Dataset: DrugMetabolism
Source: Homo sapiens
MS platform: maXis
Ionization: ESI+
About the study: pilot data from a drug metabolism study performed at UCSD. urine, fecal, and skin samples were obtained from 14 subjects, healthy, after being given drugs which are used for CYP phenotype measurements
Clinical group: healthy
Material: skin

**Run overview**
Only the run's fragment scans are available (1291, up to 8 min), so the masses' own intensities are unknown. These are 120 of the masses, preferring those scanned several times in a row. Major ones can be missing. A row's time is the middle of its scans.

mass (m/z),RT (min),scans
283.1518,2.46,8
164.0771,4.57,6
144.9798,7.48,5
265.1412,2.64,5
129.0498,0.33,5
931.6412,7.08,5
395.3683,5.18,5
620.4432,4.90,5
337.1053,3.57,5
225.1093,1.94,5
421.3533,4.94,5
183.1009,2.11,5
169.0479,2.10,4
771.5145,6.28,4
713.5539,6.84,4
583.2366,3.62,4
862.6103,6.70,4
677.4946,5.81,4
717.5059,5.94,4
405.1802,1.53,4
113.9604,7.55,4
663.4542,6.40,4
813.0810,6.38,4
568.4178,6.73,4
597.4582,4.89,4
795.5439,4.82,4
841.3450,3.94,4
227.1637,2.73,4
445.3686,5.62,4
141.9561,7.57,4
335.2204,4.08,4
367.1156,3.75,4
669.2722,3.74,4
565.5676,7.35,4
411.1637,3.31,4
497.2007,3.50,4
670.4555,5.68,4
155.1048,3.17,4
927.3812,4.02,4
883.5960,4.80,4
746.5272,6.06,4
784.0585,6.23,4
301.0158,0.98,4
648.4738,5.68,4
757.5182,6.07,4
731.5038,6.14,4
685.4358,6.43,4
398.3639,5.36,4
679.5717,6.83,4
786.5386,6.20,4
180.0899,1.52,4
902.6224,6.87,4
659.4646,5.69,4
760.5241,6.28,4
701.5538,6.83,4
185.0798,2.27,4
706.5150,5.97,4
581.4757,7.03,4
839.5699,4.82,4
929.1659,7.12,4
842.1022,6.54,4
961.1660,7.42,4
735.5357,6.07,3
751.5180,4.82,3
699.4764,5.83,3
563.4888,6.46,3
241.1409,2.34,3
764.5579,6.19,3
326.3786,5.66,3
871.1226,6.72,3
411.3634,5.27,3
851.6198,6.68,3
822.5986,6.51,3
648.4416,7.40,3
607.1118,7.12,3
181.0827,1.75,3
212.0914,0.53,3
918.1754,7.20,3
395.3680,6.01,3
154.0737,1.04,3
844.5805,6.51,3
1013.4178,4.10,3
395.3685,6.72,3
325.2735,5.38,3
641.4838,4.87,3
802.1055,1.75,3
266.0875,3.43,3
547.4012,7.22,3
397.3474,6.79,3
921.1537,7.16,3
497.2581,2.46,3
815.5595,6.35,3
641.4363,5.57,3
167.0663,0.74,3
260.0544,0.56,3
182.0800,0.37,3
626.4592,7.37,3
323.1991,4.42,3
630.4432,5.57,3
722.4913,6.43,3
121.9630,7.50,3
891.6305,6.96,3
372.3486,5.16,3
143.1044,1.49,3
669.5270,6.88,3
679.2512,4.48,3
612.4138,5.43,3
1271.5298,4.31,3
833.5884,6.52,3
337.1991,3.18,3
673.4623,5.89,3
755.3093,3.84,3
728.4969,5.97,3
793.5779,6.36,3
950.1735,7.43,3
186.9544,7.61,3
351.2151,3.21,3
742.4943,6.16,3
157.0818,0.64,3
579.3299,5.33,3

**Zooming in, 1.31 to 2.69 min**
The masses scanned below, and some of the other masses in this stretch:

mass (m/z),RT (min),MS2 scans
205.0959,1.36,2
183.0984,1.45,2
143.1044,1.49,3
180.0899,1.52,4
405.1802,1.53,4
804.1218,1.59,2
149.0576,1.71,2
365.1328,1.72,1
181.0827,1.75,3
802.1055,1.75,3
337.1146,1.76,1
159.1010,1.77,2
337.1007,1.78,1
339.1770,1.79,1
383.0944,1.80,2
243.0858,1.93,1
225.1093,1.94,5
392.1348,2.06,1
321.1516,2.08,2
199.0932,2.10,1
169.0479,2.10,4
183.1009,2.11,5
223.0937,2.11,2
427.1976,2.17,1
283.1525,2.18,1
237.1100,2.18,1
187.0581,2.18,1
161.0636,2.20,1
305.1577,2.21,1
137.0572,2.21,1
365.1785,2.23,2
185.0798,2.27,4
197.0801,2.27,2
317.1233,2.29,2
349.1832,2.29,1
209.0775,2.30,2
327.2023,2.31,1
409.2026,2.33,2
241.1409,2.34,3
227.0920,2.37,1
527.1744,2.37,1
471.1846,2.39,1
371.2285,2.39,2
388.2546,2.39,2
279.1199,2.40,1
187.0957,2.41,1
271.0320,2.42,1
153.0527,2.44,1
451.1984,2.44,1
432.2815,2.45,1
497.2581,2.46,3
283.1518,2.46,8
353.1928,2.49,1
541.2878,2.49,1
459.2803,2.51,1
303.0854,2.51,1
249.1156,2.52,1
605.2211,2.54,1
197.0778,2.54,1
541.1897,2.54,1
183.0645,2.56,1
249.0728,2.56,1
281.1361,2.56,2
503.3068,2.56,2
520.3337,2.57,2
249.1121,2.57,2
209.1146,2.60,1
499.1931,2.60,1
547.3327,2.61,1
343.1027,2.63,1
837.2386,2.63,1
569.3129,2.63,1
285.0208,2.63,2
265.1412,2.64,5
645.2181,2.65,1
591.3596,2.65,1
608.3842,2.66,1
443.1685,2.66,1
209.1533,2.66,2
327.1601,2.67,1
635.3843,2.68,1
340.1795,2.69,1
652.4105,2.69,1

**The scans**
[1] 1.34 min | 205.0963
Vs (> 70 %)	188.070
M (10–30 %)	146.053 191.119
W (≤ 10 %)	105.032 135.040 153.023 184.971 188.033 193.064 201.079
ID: Best ion formula, uncertain: C11H13N2O2+.
Assigned peaks: 188.070 = C11H10NO2+ loss of NH3 | 105.032 = C7H5O+

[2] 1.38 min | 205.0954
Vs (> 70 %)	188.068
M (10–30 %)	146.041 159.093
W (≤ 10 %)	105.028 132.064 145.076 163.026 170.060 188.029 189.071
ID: Best ion formula, uncertain: C11H13N2O2+.
Assigned peaks: 188.068 = C11H10NO2+ loss of NH3 | 170.060 = C11H8NO+ loss of H2O + NH3 | 145.076 = C9H9N2+ loss of C2H4O2

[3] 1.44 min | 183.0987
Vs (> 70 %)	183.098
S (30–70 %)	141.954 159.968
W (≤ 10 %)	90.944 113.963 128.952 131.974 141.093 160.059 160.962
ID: Reads as inorganic or metal-containing ion.

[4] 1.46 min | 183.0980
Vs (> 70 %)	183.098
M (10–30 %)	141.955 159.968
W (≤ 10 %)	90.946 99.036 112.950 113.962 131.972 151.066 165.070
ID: Reads as inorganic or metal-containing ion. This scan alone may not settle the call.

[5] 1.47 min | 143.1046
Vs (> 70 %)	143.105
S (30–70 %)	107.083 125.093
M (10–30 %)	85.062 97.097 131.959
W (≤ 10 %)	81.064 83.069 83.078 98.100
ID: Best ion formula, uncertain: C6H16NaO2+. This ion alone may not settle the call.

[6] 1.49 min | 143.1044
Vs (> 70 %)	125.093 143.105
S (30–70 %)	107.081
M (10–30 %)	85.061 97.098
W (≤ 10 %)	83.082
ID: Best ion formula, uncertain: C6H16NaO2+. This ion alone may not settle the call.
Assigned peaks: 143.105 = C6H16NaO2+ precursor | 125.093 = C6H14NaO+ loss of H2O

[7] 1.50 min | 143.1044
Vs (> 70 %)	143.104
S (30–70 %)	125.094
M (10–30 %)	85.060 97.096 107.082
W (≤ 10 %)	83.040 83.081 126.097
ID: Best ion formula, uncertain: C6H16NaO2+. This ion alone may not settle the call.
Assigned peaks: 143.104 = C6H16NaO2+ precursor | 125.094 = C6H14NaO+ loss of H2O

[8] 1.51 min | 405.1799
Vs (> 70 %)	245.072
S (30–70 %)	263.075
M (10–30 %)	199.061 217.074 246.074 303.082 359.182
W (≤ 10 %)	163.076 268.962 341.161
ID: Best ion formula, uncertain: C24H25N2O4+. This scan alone may not settle the call.
Assigned peaks: 341.161 = C23H21N2O+ loss of CH2O2 + H2O | 245.072 = C16H9N2O+ | 217.074 = C15H9N2+ | 163.076 = C10H11O2+

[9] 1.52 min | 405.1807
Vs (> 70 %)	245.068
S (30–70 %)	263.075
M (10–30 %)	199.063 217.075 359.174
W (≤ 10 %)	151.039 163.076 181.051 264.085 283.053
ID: Best ion formula, uncertain: C24H25N2O4+. This scan alone may not settle the call.
Assigned peaks: 359.174 = C23H23N2O2+ loss of CH2O2 | 245.068 = C16H9N2O+ | 217.075 = C15H9N2+ | 163.076 = C10H11O2+ | 151.039 = C8H7O3+

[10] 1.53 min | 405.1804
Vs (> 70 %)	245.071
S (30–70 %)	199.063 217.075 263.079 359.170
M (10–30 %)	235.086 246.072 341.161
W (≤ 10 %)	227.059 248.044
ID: Best ion formula, uncertain: C24H25N2O4+. This scan alone may not settle the call.
Assigned peaks: 359.170 = C23H23N2O2+ loss of CH2O2 | 263.079 = C16H11N2O2+ | 245.071 = C16H9N2O+ | 235.086 = C15H11N2O+ | 217.075 = C15H9N2+

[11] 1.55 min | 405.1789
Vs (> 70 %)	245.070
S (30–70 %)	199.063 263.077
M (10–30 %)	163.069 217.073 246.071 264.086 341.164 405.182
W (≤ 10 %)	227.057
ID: Best ion formula, uncertain: C24H25N2O4+. This scan alone may not settle the call.
Assigned peaks: 405.182 = C24H25N2O4+ precursor | 341.164 = C23H21N2O+ loss of CH2O2 + H2O | 263.077 = C16H11N2O2+ | 245.070 = C16H9N2O+ | 163.069 = C5H11N2O4+

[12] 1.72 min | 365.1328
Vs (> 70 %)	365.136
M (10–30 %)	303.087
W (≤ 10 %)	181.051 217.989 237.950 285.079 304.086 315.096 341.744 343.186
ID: Best ion formula, uncertain: C20H22NaO5+. This ion alone may not settle the call.

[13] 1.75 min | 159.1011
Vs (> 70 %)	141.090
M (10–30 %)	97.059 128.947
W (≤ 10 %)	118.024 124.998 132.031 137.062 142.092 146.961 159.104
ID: C8H15O3+; most likely C8H14O3 as [M+H]+. No structure assigned. This scan alone may not settle the call.
Assigned peaks: 141.090 = C8H13O2+ loss of H2O

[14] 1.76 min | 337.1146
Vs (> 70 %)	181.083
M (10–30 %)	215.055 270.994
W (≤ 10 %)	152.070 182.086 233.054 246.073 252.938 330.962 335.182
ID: Ranked ion formulas (unconfirmed): C14H17N4O6+ 0.14.

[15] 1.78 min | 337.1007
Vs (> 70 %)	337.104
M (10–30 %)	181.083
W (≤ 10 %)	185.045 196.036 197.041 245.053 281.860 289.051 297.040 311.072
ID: Best ion formula, uncertain: C18H18NaO5+. This ion alone may not settle the call.

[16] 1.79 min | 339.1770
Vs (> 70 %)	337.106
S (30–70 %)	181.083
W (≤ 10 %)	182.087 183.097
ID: Comes out with scan 13, and together they fit one molecule, C8H14O3, as [M+H]+ there and [2M+Na]+ here. That would make the ion C16H28NaO6+.

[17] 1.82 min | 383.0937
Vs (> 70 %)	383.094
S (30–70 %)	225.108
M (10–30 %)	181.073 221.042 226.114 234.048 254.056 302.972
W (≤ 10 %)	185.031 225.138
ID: Best ion formula, uncertain: C15H20NaO10+. This scan alone may not settle the call.

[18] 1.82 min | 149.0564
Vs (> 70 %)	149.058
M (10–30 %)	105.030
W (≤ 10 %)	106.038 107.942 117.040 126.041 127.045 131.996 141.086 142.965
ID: Best ion formula, uncertain: C7H10NaO2+. This scan alone may not settle the call.

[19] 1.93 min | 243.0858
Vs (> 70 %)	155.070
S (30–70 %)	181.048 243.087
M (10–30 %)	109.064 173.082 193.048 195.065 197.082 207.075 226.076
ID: Best ion formula, uncertain: C11H15O6+.
Assigned peaks: 243.087 = C11H15O6+ precursor | 195.065 = C10H11O4+ loss of CH4O2 | 193.048 = C10H9O4+ | 181.048 = C9H9O4+ loss of C2H6O2 | 155.070 = C8H11O3+ loss of C3H4O3 | 109.064 = C7H9O+
Candidates for C11H14O6 [M+H]+, with the chance of each: 20% 2,3-dihydroxy-1-(4-hydroxy-3,5-dimethoxyphenyl)propan-1-one, COc1cc(C(=O)C(O)CO)cc(OC)c1O | 80% other

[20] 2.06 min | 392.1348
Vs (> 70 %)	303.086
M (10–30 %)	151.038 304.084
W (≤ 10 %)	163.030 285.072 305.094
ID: Best ion formula, uncertain: C19H22NO8+. This scan alone may not settle the call.
Assigned peaks: 303.086 = C16H15O6+ loss of C3H7NO2 | 285.072 = C16H13O5+ | 151.038 = C8H7O3+

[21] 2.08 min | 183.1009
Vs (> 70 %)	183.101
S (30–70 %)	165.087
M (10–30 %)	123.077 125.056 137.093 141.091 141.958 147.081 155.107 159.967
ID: Best ion formula, uncertain: C10H15O3+.

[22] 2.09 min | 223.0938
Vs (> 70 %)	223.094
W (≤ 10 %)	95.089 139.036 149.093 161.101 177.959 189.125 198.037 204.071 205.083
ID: The ion is C10H16NaO4+. This scan alone may not settle the call.

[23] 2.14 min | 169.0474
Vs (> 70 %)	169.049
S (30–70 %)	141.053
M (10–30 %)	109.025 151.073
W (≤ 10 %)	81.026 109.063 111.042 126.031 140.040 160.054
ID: Tentatively 2,6-Dimethoxyquinone, COC1=CC(=O)C=C(OC)C1=O (C8H8O4, [M+H]+). Likely class: Organooxygen compounds. This scan alone may not settle the call.
Assigned peaks: 169.049 = C8H9O4+ precursor | 141.053 = C7H9O3+ loss of CO
Candidates for C8H8O4 [M+H]+, with the chance of each: 66% 2,6-Dimethoxyquinone, COC1=CC(=O)C=C(OC)C1=O | 7% 2,5-Dimethoxy-1,4-benzoquinone, COC1=CC(=O)C(OC)=CC1=O | 3% 3,5-dimethoxycyclohexa-3,5-diene-1,2-dione, COC1=CC(=O)C(=O)C(OC)=C1 | 3% 4,5-dimethoxycyclohexa-3,5-diene-1,2-dione, COC1=CC(=O)C(=O)C=C1OC | 21% other

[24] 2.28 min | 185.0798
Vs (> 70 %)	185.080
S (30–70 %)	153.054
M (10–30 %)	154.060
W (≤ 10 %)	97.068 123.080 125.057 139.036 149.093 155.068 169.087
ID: Likely 3,4,5-Trimethoxyphenol, COc1cc(O)cc(OC)c1OC or a close isomer (C9H12O4, [M+H]+). Likely class: Phenols.
Assigned peaks: 185.080 = C9H13O4+ precursor | 155.068 = C8H11O3+ loss of CH2O | 153.054 = C8H9O3+ loss of CH4O | 123.080 = C8H11O+ loss of CH2O3
Candidates for C9H12O4 [M+H]+, with the chance of each: 33% 3,4,5-Trimethoxyphenol, COc1cc(O)cc(OC)c1OC | 15% 2,4,5-trimethoxyphenol, COc1cc(OC)c(OC)cc1O | 4% 2,3,5-trimethoxyphenol, COc1cc(O)c(OC)c(OC)c1 | 4% 2,4,6-Trimethoxyphenol, COc1cc(OC)c(O)c(OC)c1 | 44% other

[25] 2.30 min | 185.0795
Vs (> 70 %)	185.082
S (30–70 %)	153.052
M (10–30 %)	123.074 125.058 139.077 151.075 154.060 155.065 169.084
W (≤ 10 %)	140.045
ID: C9H13O4+; most likely C9H12O4 as [M+H]+. No structure assigned.

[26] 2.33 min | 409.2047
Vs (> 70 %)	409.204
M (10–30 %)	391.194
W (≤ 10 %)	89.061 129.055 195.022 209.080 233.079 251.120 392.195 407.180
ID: Precursor loses H2O to 391.194. Ranked ion formulas (unconfirmed): C23H26FN4O2+ 0.58. The first would be C23H25FN4O2 as [M+H]+. If C23H26FN4O2+: assigned product ions: 391.194 C23H24FN4O+, 233.079 C14H9N4+, 209.080 C12H9N4+, 129.055 C4H6FN4+.

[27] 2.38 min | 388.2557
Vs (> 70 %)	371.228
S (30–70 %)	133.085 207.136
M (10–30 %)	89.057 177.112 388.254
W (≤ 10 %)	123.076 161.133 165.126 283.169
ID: [M+NH4]+ of C16H34O9, probably Octaethylene glycol, OCCOCCOCCOCCOCCOCCOCCOCCO. Likely class: Organooxygen compounds.
Assigned peaks: 388.254 = C16H38NO9+ precursor | 371.228 = C16H35O9+ loss of NH3 | 207.136 = C13H19O2+ | 177.112 = C8H17O4+ from *CCOCCOCCOCCO | 165.126 = C11H17O+ | 161.133 = C12H17+ | 133.085 = C6H13O3+ from *CCOCCOCCO
Candidates for C16H34O9 [M+NH4]+, with the chance of each: 82% Octaethylene glycol, OCCOCCOCCOCCOCCOCCOCCOCCO | 18% other

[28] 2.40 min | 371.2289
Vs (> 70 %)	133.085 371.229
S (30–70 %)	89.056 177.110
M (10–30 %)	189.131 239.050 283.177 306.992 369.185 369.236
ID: Appears at about the same time as scan 27, and the two masses fit one molecule, C16H34O9, as [M+NH4]+ there and [M+H]+ here. That would make the ion C16H35O9+.

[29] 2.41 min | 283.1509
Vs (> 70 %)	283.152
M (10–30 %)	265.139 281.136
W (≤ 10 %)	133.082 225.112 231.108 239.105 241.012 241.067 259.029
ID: Best ion formula, uncertain: C15H23O5+. This scan alone may not settle the call.

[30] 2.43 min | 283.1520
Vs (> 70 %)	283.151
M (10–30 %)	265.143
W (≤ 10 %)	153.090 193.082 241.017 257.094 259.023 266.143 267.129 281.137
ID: Best ion formula, uncertain: C15H23O5+. This scan alone may not settle the call.

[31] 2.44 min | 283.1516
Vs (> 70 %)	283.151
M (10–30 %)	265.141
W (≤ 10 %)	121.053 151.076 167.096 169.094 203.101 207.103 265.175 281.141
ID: Best ion formula, uncertain: C15H23O5+. This scan alone may not settle the call.
Assigned peaks: 283.151 = C15H23O5+ precursor | 265.141 = C15H21O4+ loss of H2O | 151.076 = C9H11O2+
Candidates for C15H22O5 [M+H]+, with the chance of each: 11% artemisinin, CC1CCC2C(C)C(=O)OC3OC4(C)CCC1C32OO4 | 5% 11-O-debenzoyltashironin, CC1CCC2(O)C13CC(=O)C1(C)C(O)(OCC21C)C3O | 4% C=C1C(O)OC2OC3(C)CCC4C(C)CCC1C24OO3 | 80% other

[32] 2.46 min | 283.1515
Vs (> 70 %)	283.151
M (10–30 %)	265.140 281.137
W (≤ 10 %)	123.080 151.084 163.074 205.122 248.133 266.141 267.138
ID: Best ion formula, uncertain: C15H23O5+. This scan alone may not settle the call.
Assigned peaks: 283.151 = C15H23O5+ precursor | 265.140 = C15H21O4+ loss of H2O | 205.122 = C13H17O2+ loss of C2H6O3 | 163.074 = C10H11O2+ | 123.080 = C8H11O+
Candidates for C15H22O5 [M+H]+, with the chance of each: 11% artemisinin, CC1CCC2C(C)C(=O)OC3OC4(C)CCC1C32OO4 | 5% 11-O-debenzoyltashironin, CC1CCC2(O)C13CC(=O)C1(C)C(O)(OCC21C)C3O | 4% C=C1C(O)OC2OC3(C)CCC4C(C)CCC1C24OO3 | 80% other

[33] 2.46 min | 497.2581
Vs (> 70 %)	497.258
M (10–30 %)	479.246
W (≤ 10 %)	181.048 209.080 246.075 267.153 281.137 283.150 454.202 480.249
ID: Precursor loses H2O to 479.246. Ranked ion formulas (unconfirmed): C21H38N4NaO8+ 0.14.

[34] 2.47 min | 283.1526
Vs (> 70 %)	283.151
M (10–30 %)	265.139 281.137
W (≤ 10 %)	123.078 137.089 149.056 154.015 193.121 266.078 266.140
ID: Best ion formula, uncertain: C15H23O5+. This scan alone may not settle the call.

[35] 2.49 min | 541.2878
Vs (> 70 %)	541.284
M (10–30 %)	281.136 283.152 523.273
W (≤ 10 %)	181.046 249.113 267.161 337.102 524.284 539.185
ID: Precursor loses H2O to 523.273. Ranked ion formulas (unconfirmed): C30H41N2O7+ 0.14.

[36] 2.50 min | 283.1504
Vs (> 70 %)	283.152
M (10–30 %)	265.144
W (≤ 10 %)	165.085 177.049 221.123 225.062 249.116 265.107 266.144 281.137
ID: Best ion formula, uncertain: C13H24NaO5+. This scan alone may not settle the call.

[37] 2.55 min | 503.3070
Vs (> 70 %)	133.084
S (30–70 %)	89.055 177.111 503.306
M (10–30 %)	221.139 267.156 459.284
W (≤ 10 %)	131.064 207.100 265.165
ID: The ion is C22H47O12+. This scan alone may not settle the call. Some main peaks are unassigned, so the spectrum may be mixed.

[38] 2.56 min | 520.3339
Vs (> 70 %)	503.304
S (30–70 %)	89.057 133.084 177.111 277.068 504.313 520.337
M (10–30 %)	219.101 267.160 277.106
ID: Precursor loses NH3 to 503.304. Ranked ion formulas (unconfirmed): C28H46N3O6+ 0.22.

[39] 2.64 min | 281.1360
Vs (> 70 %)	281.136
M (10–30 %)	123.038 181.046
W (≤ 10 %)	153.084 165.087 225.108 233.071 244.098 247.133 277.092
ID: Best ion formula, uncertain: C15H21O5+. This scan alone may not settle the call.

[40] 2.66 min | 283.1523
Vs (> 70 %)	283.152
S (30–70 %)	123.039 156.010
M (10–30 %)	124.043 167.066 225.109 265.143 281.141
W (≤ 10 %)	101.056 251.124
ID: Best ion formula, uncertain: C15H23O5+. This scan alone may not settle the call.

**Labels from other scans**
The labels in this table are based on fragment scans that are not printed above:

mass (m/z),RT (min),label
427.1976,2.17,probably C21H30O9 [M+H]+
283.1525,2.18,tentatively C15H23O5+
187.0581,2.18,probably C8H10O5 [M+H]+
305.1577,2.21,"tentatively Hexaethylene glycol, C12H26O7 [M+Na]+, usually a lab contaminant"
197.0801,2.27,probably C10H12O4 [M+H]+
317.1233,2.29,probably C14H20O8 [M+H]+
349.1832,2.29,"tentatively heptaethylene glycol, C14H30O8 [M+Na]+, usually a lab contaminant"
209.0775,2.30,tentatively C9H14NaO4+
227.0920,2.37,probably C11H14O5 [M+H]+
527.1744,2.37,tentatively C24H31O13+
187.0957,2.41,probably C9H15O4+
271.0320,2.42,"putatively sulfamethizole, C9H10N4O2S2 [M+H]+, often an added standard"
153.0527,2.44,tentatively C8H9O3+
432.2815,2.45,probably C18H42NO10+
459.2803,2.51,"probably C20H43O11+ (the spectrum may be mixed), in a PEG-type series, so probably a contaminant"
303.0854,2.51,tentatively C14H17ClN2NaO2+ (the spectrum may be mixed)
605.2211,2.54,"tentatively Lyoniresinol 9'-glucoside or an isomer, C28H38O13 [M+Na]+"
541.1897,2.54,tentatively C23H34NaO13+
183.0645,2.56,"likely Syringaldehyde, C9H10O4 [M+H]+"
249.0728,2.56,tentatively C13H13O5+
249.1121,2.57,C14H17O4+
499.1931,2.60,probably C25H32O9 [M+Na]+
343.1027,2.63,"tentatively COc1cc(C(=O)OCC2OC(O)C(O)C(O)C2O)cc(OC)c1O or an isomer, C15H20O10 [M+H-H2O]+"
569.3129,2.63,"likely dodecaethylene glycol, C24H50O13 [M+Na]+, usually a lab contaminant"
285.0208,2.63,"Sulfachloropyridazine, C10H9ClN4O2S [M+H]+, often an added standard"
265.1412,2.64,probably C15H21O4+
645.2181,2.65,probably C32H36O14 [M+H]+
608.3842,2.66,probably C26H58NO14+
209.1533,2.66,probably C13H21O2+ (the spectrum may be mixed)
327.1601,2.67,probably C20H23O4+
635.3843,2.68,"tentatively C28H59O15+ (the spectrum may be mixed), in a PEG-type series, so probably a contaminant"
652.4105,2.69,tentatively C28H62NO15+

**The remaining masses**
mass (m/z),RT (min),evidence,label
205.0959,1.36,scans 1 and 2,tentatively C11H13N2O2+
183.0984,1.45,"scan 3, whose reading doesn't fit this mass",unknown
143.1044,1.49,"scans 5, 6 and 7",tentatively C6H16NaO2+
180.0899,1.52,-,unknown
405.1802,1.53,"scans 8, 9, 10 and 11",tentatively C24H25N2O4+
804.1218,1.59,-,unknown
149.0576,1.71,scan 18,tentatively C7H10NaO2+
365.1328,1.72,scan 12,tentatively C20H22NaO5+
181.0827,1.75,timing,probably [M+Na]+ of the molecule that gives 159.1010 (C8H14O3)
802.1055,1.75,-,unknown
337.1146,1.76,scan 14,unknown
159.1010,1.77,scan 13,probably C8H14O3 [M+H]+
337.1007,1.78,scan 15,tentatively C18H18NaO5+
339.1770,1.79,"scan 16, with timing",probably [2M+Na]+ of the molecule that gives 159.1010 (C8H14O3)
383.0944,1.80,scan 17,tentatively C15H20NaO10+
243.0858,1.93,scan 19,tentatively C11H15O6+
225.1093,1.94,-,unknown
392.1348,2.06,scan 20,tentatively C19H22NO8+
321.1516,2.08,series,"probably a PEG-type polymer or detergent, one of a series 44.026 Da apart in neutral mass"
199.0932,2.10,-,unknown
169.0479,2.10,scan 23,"tentatively 2,6-Dimethoxyquinone, C8H8O4 [M+H]+"
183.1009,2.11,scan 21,tentatively C10H15O3+
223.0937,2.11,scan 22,probably C10H16NaO4+
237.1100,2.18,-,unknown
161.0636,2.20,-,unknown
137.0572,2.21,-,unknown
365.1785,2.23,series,"probably a PEG-type polymer or detergent, one of a series 44.026 Da apart in neutral mass"
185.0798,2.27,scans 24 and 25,"likely 3,4,5-Trimethoxyphenol or an isomer, C9H12O4 [M+H]+"
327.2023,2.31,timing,"probably [M+H]+ of the molecule that gives 349.1832 (tentatively heptaethylene glycol), usually a lab contaminant"
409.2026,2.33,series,"probably a PEG-type polymer or detergent, one of a series 44.026 Da apart in neutral mass"
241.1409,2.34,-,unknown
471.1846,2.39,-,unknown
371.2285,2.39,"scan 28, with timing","probably [M+H]+ of the molecule that gives 388.2546 (likely Octaethylene glycol), usually a lab contaminant"
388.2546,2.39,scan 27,"likely Octaethylene glycol, C16H34O9 [M+NH4]+, usually a lab contaminant"
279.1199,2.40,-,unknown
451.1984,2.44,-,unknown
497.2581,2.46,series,"probably a PEG-type polymer or detergent, one of a series 44.026 Da apart in neutral mass"
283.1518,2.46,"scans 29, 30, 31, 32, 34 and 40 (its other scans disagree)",tentatively C15H23O5+
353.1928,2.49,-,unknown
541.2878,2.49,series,"probably a PEG-type polymer or detergent, one of a series 44.026 Da apart in neutral mass"
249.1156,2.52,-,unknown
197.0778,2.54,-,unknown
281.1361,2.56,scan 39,tentatively C15H21O5+
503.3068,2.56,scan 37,"probably C22H47O12+ (the spectrum may be mixed), in a PEG-type series, so probably a contaminant"
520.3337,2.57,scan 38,unknown
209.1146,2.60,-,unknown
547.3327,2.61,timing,"probably [M+H]+ of the molecule that gives 569.3129 (likely dodecaethylene glycol), usually a lab contaminant"
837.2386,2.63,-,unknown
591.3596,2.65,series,"probably a PEG-type polymer or detergent, one of a series 44.026 Da apart in neutral mass"
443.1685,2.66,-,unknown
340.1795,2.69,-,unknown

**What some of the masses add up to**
- At 1.77 min, 3 masses probably come from one molecule, C8H14O3: 159.1010 [M+H]+, 181.0827 [M+Na]+ and 339.1770 [2M+Na]+.
- At 2.29 min, 2 masses probably come from one molecule, tentatively heptaethylene glycol (C14H30O8), usually a lab contaminant: 349.1832 [M+Na]+ and 327.2023 [M+H]+.
- At 2.39 min, 2 masses probably come from one molecule, likely Octaethylene glycol (C16H34O9), usually a lab contaminant: 388.2546 [M+NH4]+ and 371.2285 [M+H]+.
- At 2.63 min, 2 masses probably come from one molecule, likely dodecaethylene glycol (C24H50O13), usually a lab contaminant: 569.3129 [M+Na]+ and 547.3327 [M+H]+.